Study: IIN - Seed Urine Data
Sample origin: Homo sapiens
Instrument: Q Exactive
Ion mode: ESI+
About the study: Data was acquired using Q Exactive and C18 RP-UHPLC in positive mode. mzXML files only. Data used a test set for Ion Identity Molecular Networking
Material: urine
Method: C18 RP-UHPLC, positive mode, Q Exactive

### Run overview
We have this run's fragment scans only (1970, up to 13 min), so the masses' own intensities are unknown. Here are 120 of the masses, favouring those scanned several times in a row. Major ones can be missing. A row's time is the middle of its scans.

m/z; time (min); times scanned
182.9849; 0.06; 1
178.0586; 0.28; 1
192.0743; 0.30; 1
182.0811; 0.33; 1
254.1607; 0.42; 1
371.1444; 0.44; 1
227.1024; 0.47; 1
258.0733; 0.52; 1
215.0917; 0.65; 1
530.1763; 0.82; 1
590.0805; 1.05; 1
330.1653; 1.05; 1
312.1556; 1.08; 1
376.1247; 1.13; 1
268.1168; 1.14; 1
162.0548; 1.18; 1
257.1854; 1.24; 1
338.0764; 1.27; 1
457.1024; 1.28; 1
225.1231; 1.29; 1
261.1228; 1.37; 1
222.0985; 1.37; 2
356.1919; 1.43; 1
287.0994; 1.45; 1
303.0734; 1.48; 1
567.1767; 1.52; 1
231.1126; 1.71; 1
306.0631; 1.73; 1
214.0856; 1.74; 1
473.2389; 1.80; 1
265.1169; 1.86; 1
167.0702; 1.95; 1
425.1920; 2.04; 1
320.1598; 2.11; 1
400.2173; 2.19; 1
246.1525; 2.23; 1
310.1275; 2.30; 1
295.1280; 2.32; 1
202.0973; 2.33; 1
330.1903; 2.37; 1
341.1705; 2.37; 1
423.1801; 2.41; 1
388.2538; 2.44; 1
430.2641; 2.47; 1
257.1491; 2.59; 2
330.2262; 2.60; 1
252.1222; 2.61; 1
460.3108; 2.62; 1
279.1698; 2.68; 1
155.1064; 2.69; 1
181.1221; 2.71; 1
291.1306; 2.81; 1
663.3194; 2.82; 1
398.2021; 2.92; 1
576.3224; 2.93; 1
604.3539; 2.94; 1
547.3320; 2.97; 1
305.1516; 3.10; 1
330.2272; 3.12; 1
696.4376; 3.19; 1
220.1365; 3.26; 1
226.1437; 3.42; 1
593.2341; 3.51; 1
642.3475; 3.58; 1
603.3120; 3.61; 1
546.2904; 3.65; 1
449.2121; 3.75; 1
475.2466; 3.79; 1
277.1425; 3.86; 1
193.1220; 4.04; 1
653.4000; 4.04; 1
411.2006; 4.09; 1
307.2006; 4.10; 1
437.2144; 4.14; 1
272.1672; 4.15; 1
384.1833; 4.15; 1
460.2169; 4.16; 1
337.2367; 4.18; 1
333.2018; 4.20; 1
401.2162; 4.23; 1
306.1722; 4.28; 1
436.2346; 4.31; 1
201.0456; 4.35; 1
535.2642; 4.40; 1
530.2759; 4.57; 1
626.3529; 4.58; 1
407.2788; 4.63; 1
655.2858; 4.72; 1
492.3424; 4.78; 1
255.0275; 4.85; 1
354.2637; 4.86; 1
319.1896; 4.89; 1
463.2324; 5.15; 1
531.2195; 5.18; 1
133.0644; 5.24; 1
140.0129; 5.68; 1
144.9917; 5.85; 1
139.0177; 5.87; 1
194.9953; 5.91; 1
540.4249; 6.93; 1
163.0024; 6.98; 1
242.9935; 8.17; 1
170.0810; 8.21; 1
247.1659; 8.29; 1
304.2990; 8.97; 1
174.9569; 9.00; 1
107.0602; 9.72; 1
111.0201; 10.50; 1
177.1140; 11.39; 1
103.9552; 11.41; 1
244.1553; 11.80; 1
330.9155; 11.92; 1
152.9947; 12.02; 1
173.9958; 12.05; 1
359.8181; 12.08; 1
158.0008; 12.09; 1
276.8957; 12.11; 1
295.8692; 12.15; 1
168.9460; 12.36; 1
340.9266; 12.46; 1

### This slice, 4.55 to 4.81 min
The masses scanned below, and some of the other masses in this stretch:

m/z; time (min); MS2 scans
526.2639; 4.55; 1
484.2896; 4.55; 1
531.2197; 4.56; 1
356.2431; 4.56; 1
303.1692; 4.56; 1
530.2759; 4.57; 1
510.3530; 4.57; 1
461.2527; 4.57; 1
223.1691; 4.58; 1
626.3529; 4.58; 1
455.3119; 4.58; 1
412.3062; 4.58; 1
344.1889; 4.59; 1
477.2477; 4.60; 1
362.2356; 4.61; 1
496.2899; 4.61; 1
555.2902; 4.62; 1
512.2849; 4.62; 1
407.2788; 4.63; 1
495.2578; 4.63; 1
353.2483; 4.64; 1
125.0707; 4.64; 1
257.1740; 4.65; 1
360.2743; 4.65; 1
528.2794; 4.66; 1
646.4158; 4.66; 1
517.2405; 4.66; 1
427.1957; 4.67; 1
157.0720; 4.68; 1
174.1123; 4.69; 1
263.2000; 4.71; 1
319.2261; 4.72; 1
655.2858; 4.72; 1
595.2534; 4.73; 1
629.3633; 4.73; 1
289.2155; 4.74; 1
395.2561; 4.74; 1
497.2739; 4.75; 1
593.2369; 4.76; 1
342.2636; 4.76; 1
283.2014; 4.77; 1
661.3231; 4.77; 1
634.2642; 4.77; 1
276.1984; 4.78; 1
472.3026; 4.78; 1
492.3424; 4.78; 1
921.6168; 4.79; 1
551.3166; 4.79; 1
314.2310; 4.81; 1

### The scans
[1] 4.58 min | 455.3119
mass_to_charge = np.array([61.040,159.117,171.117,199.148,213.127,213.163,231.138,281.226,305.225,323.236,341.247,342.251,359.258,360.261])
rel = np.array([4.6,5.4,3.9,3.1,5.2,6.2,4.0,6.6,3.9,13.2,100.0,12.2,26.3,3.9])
By mass alone: 159.117 C12H15+. Formula candidates: C24H43N2O6+ 0.28. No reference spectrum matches.

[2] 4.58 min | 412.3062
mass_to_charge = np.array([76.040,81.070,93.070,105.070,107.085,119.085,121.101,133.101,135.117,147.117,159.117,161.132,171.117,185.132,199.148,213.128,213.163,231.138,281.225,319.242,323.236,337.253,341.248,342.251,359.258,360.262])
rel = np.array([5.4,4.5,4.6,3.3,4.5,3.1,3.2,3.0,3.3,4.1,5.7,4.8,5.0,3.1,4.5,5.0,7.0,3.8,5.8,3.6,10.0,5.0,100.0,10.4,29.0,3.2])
Ion formula C23H42NO5+; adduct and structure open. Estimated probability 1.00.
Assigned peaks: 359.258 C23H35O3+ (2 H2O + NH3 lost); 341.248 C23H33O2+; 323.236 C23H31O+; 281.225 C21H29+; 213.163 C16H21+; 213.128 C15H17O+; 199.148 C15H19+; 171.117 C13H15+; 161.132 C12H17+; 159.117 C12H15+; 147.117 C11H15+; 107.085 C8H11+; 93.070 C7H9+; 81.070 C6H9+

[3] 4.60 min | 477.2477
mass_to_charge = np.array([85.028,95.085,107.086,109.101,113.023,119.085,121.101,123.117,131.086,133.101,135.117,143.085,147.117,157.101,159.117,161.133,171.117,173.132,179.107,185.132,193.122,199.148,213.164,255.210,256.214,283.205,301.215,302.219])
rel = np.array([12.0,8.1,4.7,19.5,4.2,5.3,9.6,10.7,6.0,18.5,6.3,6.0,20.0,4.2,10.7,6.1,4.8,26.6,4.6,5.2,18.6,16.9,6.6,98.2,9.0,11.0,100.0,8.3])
Ion formula C26H37O8+; adduct and structure open. Estimated probability 0.96.
Assigned peaks: 301.215 C20H29O2+; 283.205 C20H27O+; 255.210 C19H27+; 213.164 C16H21+; 199.148 C15H19+; 193.122 C12H17O2+; 185.132 C14H17+; 179.107 C11H15O2+; 173.132 C13H17+; 171.117 C13H15+; 161.133 C12H17+; 159.117 C12H15+; 157.101 C12H13+; 147.117 C11H15+; 143.085 C11H11+; 135.117 C10H15+; 133.101 C10H13+; 131.086 C10H11+; 123.117 C9H15+; 121.101 C9H13+; 119.085 C9H11+; 113.023 C5H5O3+; 109.101 C8H13+; 107.086 C8H11+; 95.085 C7H11+; 85.028 C4H5O2+

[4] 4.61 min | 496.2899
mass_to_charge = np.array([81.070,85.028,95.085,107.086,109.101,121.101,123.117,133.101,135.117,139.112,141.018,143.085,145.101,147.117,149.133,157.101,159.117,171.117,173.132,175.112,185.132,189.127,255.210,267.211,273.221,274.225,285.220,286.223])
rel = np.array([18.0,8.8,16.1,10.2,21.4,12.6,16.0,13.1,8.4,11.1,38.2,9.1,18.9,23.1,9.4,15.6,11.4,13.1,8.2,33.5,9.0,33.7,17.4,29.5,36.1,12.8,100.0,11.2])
Likely formula C26H38O8 ([M+NH4]+, ion C26H42NO8+). Estimated probability 0.97.
Assigned peaks: 285.220 C20H29O+; 273.221 C19H29O+; 267.211 C20H27+; 255.210 C19H27+; 189.127 C13H17O+; 185.132 C14H17+; 175.112 C12H15O+; 173.132 C13H17+; 171.117 C13H15+; 159.117 C12H15+; 157.101 C12H13+; 149.133 C11H17+; 147.117 C11H15+; 145.101 C11H13+; 143.085 C11H11+; 141.018 C6H5O4+; 139.112 C9H15O+; 135.117 C10H15+; 133.101 C10H13+; 123.117 C9H15+; 121.101 C9H13+; 109.101 C8H13+; 107.086 C8H11+; 95.085 C7H11+; 85.028 C4H5O2+; 81.070 C6H9+

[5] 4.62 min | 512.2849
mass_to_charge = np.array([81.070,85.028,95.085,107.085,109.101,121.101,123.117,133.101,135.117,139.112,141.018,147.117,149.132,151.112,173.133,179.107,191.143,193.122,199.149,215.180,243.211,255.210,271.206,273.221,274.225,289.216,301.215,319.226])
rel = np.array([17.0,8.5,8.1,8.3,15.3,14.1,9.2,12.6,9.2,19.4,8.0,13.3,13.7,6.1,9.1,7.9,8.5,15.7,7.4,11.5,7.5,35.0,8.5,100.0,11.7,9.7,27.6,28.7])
Likely formula C26H38O9 ([M+NH4]+, ion C26H42NO9+). Estimated probability 0.92.
Assigned peaks: 319.226 C20H31O3+; 301.215 C20H29O2+; 289.216 C19H29O2+; 273.221 C19H29O+; 271.206 C19H27O+; 255.210 C19H27+; 243.211 C18H27+; 215.180 C16H23+; 199.149 C15H19+; 193.122 C12H17O2+; 191.143 C13H19O+; 179.107 C11H15O2+; 173.133 C13H17+; 151.112 C10H15O+; 149.132 C11H17+; 147.117 C11H15+; 141.018 C6H5O4+; 139.112 C9H15O+; 135.117 C10H15+; 133.101 C10H13+; 123.117 C9H15+; 121.101 C9H13+; 109.101 C8H13+; 107.085 C8H11+; 95.085 C7H11+; 85.028 C4H5O2+; 81.070 C6H9+

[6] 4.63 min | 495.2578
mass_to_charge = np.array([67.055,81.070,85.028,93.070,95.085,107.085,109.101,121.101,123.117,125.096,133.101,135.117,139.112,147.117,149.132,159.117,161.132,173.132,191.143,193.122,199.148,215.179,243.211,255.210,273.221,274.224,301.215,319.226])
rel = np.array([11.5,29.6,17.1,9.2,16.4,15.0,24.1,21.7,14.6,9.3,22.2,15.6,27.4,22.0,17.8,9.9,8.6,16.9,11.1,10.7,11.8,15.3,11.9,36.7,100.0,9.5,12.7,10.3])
Comes out with scan 5, and together they fit one molecule, C26H38O9, as [M+NH4]+ there and [M+H]+ here. The ion is then C26H39O9+.
Assigned peaks: 319.226 C20H31O3+; 301.215 C20H29O2+; 273.221 C19H29O+; 255.210 C19H27+; 243.211 C18H27+; 215.179 C16H23+; 199.148 C15H19+; 193.122 C12H17O2+; 191.143 C13H19O+; 173.132 C13H17+; 161.132 C12H17+; 159.117 C12H15+; 149.132 C11H17+; 147.117 C11H15+; 139.112 C9H15O+; 135.117 C10H15+; 133.101 C10H13+; 125.096 C8H13O+; 123.117 C9H15+; 121.101 C9H13+; 109.101 C8H13+; 107.085 C8H11+; 95.085 C7H11+; 93.070 C7H9+; 85.028 C4H5O2+; 81.070 C6H9+; 67.055 C5H7+

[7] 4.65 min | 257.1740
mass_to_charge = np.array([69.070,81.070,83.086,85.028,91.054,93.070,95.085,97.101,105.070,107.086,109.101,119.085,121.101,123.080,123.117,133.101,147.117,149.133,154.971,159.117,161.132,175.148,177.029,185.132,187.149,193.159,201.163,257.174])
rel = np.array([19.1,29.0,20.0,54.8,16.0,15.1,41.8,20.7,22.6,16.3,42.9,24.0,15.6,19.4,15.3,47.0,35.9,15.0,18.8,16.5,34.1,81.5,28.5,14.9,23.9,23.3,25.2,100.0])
Tentative composition C14H25O4+. Estimated probability 0.90.
Assigned peaks: 257.174 C14H25O4+ precursor; 193.159 C13H21O+ (CH2O2 + H2O lost); 185.132 C14H17+; 175.148 C13H19+; 161.132 C12H17+; 159.117 C12H15+; 149.133 C11H17+; 147.117 C11H15+; 133.101 C10H13+; 123.117 C9H15+; 123.080 C8H11O+; 121.101 C9H13+; 119.085 C9H11+; 109.101 C8H13+; 107.086 C8H11+; 105.070 C8H9+; 97.101 C7H13+; 95.085 C7H11+; 93.070 C7H9+; 91.054 C7H7+; 85.028 C4H5O2+; 83.086 C6H11+; 81.070 C6H9+; 69.070 C5H9+

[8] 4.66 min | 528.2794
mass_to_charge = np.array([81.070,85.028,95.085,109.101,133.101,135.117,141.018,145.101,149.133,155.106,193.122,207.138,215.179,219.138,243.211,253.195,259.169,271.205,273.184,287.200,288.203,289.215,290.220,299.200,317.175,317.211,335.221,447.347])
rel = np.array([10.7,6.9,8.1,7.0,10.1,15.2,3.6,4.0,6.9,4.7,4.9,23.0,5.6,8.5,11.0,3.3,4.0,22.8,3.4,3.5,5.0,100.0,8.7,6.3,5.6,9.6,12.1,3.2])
Likely formula C26H38O10 ([M+NH4]+, ion C26H42NO10+). Estimated probability 0.94.
Assigned peaks: 335.221 C20H31O4+; 317.211 C20H29O3+; 317.175 C19H25O4+; 299.200 C20H27O2+; 289.215 C19H29O2+; 271.205 C19H27O+; 243.211 C18H27+; 219.138 C14H19O2+; 215.179 C16H23+; 207.138 C13H19O2+; 193.122 C12H17O2+; 155.106 C9H15O2+; 149.133 C11H17+; 145.101 C11H13+; 135.117 C10H15+; 133.101 C10H13+; 109.101 C8H13+; 95.085 C7H11+; 85.028 C4H5O2+; 81.070 C6H9+

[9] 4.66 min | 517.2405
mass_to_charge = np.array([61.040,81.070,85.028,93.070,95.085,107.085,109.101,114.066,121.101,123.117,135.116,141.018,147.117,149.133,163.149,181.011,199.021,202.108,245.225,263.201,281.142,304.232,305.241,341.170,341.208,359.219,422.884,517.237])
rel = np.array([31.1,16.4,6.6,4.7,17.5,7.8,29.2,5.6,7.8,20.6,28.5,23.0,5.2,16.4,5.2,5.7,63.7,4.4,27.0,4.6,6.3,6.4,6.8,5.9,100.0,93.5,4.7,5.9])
Comes out with scan 5, and the two masses fit one molecule, C26H38O9, as [M+NH4]+ there and [M+Na]+ here. The ion is then C26H38NaO9+.
Assigned peaks: 517.237 C26H38NaO9+ precursor; 359.219 C20H32NaO4+; 341.208 C20H30NaO3+; 263.201 C17H27O2+; 199.021 C6H8NaO6+; 181.011 C6H6NaO5+; 163.149 C12H19+; 149.133 C11H17+; 147.117 C11H15+; 141.018 C6H5O4+; 135.116 C10H15+; 123.117 C9H15+; 121.101 C9H13+; 109.101 C8H13+; 107.085 C8H11+; 95.085 C7H11+; 93.070 C7H9+; 85.028 C4H5O2+; 81.070 C6H9+

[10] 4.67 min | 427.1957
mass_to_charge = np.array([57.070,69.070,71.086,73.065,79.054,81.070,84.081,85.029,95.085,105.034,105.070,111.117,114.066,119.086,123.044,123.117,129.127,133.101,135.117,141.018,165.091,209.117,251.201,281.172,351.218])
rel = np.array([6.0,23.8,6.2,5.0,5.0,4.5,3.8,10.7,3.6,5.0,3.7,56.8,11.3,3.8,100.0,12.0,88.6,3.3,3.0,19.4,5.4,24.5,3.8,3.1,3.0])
Likely formula C21H30O9 ([M+H]+, ion C21H31O9+). Estimated probability 0.97.
Assigned peaks: 209.117 C12H17O3+; 165.091 C10H13O2+; 141.018 C6H5O4+; 129.127 C8H17O+; 123.117 C9H15+; 123.044 C7H7O2+; 111.117 C8H15+; 105.034 C7H5O+; 85.029 C4H5O2+; 81.070 C6H9+; 79.054 C6H7+; 73.065 C4H9O+; 71.086 C5H11+; 69.070 C5H9+; 57.070 C4H9+

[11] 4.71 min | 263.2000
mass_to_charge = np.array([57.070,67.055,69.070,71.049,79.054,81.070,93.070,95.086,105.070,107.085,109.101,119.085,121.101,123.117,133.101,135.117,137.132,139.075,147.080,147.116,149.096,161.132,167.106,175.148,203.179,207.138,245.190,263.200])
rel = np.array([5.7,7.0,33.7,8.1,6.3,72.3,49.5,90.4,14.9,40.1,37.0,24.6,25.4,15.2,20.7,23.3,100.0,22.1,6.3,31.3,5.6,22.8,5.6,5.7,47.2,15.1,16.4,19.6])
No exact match. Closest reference: b-Caryophyllene oxide, C=C1CCC2OC2(C)CCC2C1CC2(C)C ([M+H]+ 221.1900), shifted by +42.0106 (+C2H2O). So [M+H]+ of C17H26O2. Most simply an acetyl group added, position undetermined. The link is tentative.
Assigned peaks: 263.200 C17H27O2+ precursor; 245.190 C17H25O+ (H2O lost); 207.138 C13H19O2+ (C4H8 lost); 203.179 C15H23+ (C2H4O2 lost); 175.148 C13H19+ (C4H8O2 lost); 167.106 C10H15O2+ (C7H12 lost); 161.132 C12H17+; 149.096 C10H13O+; 147.116 C11H15+; 147.080 C10H11O+; 139.075 C8H11O2+; 137.132 C10H17+; 135.117 C10H15+; 133.101 C10H13+; 123.117 C9H15+; 121.101 C9H13+; 119.085 C9H11+; 109.101 C8H13+; 107.085 C8H11+; 105.070 C8H9+; 95.086 C7H11+; 93.070 C7H9+; 81.070 C6H9+; 79.054 C6H7+; 71.049 C4H7O+; 69.070 C5H9+; 67.055 C5H7+; 57.070 C4H9+

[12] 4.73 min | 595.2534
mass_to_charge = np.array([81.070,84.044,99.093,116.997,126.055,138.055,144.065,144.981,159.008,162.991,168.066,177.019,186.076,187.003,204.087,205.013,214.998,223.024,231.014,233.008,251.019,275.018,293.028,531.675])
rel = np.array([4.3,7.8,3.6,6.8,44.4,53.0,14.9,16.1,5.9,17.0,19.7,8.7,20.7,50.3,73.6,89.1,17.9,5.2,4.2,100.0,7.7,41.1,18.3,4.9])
By mass alone: 168.066 C8H10NO3+, 144.065 C6H10NO3+, 138.055 C7H8NO2+, 126.055 C6H8NO2+, 84.044 C4H6NO+. Formula: undetermined. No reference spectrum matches.

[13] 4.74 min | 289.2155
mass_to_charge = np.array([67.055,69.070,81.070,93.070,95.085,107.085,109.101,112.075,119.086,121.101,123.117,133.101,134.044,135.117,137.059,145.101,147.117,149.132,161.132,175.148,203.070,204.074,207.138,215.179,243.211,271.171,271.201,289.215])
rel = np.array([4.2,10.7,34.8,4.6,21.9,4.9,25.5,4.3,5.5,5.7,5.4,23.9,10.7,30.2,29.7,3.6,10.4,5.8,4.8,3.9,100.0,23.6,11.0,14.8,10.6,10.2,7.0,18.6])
Ion formula C19H29O2+; adduct and structure open. Estimated probability 0.98.
Assigned peaks: 289.215 C19H29O2+ precursor; 243.211 C18H27+ (CH2O2 lost); 215.179 C16H23+ (C3H6O2 lost); 207.138 C13H19O2+ (C6H10 lost); 161.132 C12H17+; 149.132 C11H17+; 147.117 C11H15+; 137.059 C8H9O2+; 135.117 C10H15+; 133.101 C10H13+; 123.117 C9H15+; 121.101 C9H13+; 119.086 C9H11+; 109.101 C8H13+; 107.085 C8H11+; 95.085 C7H11+; 93.070 C7H9+; 81.070 C6H9+; 69.070 C5H9+; 67.055 C5H7+

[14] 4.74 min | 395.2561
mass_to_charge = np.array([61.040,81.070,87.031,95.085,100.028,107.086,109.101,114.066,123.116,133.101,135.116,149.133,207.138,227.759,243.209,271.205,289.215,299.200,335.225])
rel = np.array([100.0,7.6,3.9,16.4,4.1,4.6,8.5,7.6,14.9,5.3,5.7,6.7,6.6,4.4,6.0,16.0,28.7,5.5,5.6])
By mass alone: 149.133 C11H17+, 135.116 C10H15+, 133.101 C10H13+, 123.116 C9H15+, 114.066 C4H8N3O+, 109.101 C8H13+, 95.085 C7H11+, 81.070 C6H9+. Formula: undetermined. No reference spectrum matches.

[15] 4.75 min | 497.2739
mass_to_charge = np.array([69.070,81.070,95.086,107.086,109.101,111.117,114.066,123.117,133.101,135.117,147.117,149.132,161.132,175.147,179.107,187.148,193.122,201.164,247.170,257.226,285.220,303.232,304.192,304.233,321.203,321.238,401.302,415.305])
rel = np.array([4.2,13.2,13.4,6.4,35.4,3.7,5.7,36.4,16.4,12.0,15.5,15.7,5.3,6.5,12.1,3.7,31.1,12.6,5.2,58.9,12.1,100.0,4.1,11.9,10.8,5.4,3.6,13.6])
Ion formula C26H41O9+; adduct and structure open. Estimated probability 0.96.
Assigned peaks: 303.232 C20H31O2+; 285.220 C20H29O+; 257.226 C19H29+; 247.170 C16H23O2+; 201.164 C15H21+; 193.122 C12H17O2+; 179.107 C11H15O2+; 175.147 C13H19+; 161.132 C12H17+; 149.132 C11H17+; 147.117 C11H15+; 135.117 C10H15+; 133.101 C10H13+; 123.117 C9H15+; 109.101 C8H13+; 107.086 C8H11+; 95.086 C7H11+; 81.070 C6H9+; 69.070 C5H9+

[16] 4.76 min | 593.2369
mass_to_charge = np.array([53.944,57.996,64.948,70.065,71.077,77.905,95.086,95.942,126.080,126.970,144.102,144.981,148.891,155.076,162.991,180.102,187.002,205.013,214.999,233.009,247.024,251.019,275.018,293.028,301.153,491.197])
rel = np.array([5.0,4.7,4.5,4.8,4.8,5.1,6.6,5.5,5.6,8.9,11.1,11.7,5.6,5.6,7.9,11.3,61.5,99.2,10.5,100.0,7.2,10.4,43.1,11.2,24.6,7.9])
By mass alone: 144.102 C7H14NO2+, 95.086 C7H11+. Formula: undetermined. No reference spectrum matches.

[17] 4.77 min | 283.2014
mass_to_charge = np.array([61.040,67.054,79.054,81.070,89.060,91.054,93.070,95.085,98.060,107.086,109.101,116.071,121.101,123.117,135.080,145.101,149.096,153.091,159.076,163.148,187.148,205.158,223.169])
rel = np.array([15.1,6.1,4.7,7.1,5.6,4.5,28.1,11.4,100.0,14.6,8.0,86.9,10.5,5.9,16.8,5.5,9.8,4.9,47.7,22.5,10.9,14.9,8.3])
Tentative composition C15H27N2O3+. This spectrum alone may not be enough to confirm it. Estimated probability 0.54.
Assigned peaks: 223.169 C14H23O2+ (CH4N2O lost); 205.158 C14H21O+ (CH6N2O2 lost); 187.148 C14H19+; 163.148 C12H19+; 159.076 C6H11N2O3+; 153.091 C9H13O2+; 149.096 C10H13O+; 145.101 C11H13+; 135.080 C9H11O+; 123.117 C9H15+; 121.101 C9H13+; 116.071 C5H10NO2+; 109.101 C8H13+; 107.086 C8H11+; 98.060 C5H8NO+; 95.085 C7H11+; 93.070 C7H9+; 91.054 C7H7+; 81.070 C6H9+; 79.054 C6H7+; 67.054 C5H7+

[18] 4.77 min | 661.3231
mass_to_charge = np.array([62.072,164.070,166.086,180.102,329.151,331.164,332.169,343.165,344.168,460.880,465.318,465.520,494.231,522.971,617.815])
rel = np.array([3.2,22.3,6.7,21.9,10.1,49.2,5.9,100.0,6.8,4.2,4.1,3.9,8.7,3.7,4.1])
Likely formula C36H44N4O8 ([M+H]+, ion C36H45N4O8+). Estimated probability 0.98. Likely class: Tetrapyrroles and derivatives.
Chance of each structure for C36H44N4O8 [M+H]+: coproporphyrinogen III, Cc1c2[nH]c(c1CCC(=O)O)Cc1[nH]c(c(CCC(=O)O)c1C)Cc1[nH]c(c(CCC(=O)O)c1C)Cc1[nH]c(c(C)c1CCC(=O)O)C2 (45%); Coproporphyrinogen I, Cc1c2[nH]c(c1CCC(=O)O)Cc1[nH]c(c(CCC(=O)O)c1C)Cc1[nH]c(c(CCC(=O)O)c1C)Cc1[nH]c(c(CCC(=O)O)c1C)C2 (29%); Cc1c2[nH]c(c1CCC(=O)O)Cc1[nH]c(c(CCC(=O)O)c1C)Cc1[nH]c(c(C)c1CCC(=O)O)Cc1[nH]c(c(C)c1CCC(=O)O)C2 (7%); Cc1c2[nH]c(c1CCC(=O)O)Cc1[nH]c(c(C)c1CCC(=O)O)Cc1[nH]c(c(CCC(=O)O)c1C)Cc1[nH]c(c(C)c1CCC(=O)O)C2 (6%); none of these (13%)
Assigned peaks: 343.165 C19H23N2O4+; 331.164 C18H23N2O4+; 329.151 C21H19N3O+•; 180.102 C10H14NO2+; 166.086 C9H12NO2+; 164.070 C9H10NO2+

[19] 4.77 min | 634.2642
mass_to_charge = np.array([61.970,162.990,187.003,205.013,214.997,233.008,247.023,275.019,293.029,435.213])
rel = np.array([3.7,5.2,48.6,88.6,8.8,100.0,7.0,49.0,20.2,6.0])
Formula candidates: C30H45NNaO10S+ 0.43. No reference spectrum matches.

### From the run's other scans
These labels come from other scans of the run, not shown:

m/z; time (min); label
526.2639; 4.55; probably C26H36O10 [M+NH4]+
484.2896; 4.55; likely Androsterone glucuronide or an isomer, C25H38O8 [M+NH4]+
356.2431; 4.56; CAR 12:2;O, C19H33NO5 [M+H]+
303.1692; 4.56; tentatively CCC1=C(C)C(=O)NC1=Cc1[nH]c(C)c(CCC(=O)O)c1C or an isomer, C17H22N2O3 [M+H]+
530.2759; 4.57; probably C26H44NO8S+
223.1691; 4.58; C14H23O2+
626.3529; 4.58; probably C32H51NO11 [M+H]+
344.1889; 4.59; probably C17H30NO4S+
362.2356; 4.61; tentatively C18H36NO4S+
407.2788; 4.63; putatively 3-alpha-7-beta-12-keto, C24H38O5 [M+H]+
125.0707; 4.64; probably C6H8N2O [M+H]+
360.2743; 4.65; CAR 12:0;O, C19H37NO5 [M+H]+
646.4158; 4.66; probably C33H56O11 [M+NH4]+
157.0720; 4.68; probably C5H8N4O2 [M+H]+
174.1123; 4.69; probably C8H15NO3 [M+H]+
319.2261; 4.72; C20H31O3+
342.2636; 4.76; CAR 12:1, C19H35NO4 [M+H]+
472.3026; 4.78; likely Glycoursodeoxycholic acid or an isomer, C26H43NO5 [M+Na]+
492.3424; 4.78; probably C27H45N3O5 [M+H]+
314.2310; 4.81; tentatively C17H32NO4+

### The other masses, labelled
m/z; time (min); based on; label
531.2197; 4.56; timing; probably [M+Na]+ of the molecule that gives 526.2639 (C26H36O10)
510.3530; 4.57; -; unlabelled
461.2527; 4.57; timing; probably [M+H-H2O]+ of the molecule that gives 496.2899 (C26H38O8)
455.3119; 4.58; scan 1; unlabelled
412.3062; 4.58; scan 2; C23H42NO5+
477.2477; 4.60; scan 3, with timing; probably [M+H-H2O]+ of the molecule that gives 512.2849 (C26H38O9)
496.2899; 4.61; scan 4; probably C26H38O8 [M+NH4]+
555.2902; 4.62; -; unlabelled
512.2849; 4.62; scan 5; probably C26H38O9 [M+NH4]+
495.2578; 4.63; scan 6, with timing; probably [M+H]+ of the molecule that gives 512.2849 (C26H38O9)
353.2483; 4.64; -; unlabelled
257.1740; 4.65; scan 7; tentatively C14H25O4+
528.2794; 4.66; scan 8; probably C26H38O10 [M+NH4]+
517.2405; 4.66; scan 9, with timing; probably [M+Na]+ of the molecule that gives 512.2849 (C26H38O9)
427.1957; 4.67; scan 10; probably C21H30O9 [M+H]+
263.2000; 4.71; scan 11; probably C17H26O2 [M+H]+
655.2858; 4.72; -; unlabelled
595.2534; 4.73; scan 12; unlabelled
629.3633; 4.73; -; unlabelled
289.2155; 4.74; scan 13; C19H29O2+
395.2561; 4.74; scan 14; unlabelled
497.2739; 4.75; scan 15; C26H41O9+
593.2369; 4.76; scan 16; unlabelled
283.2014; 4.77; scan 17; tentatively C15H27N2O3+
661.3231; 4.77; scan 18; probably C36H44N4O8 [M+H]+
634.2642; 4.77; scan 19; unlabelled
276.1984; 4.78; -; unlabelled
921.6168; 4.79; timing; probably [2M+Na]+ of the molecule that gives 472.3026 (likely Glycoursodeoxycholic acid or an isomer)
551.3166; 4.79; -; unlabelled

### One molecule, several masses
- At 4.55 min, 2 masses probably come from one molecule, C26H36O10: 526.2639 [M+NH4]+ and 531.2197 [M+Na]+.
- At 4.61 min, 2 masses probably come from one molecule, C26H38O8: 496.2899 [M+NH4]+ and 461.2527 [M+H-H2O]+.
- At 4.62 min, 4 masses probably come from one molecule, C26H38O9: 512.2849 [M+NH4]+, 495.2578 [M+H]+, 517.2405 [M+Na]+ and 477.2477 [M+H-H2O]+.
- At 4.78 min, 2 masses probably come from one molecule, likely Glycoursodeoxycholic acid or an isomer (C26H43NO5): 472.3026 [M+Na]+ and 921.6168 [2M+Na]+.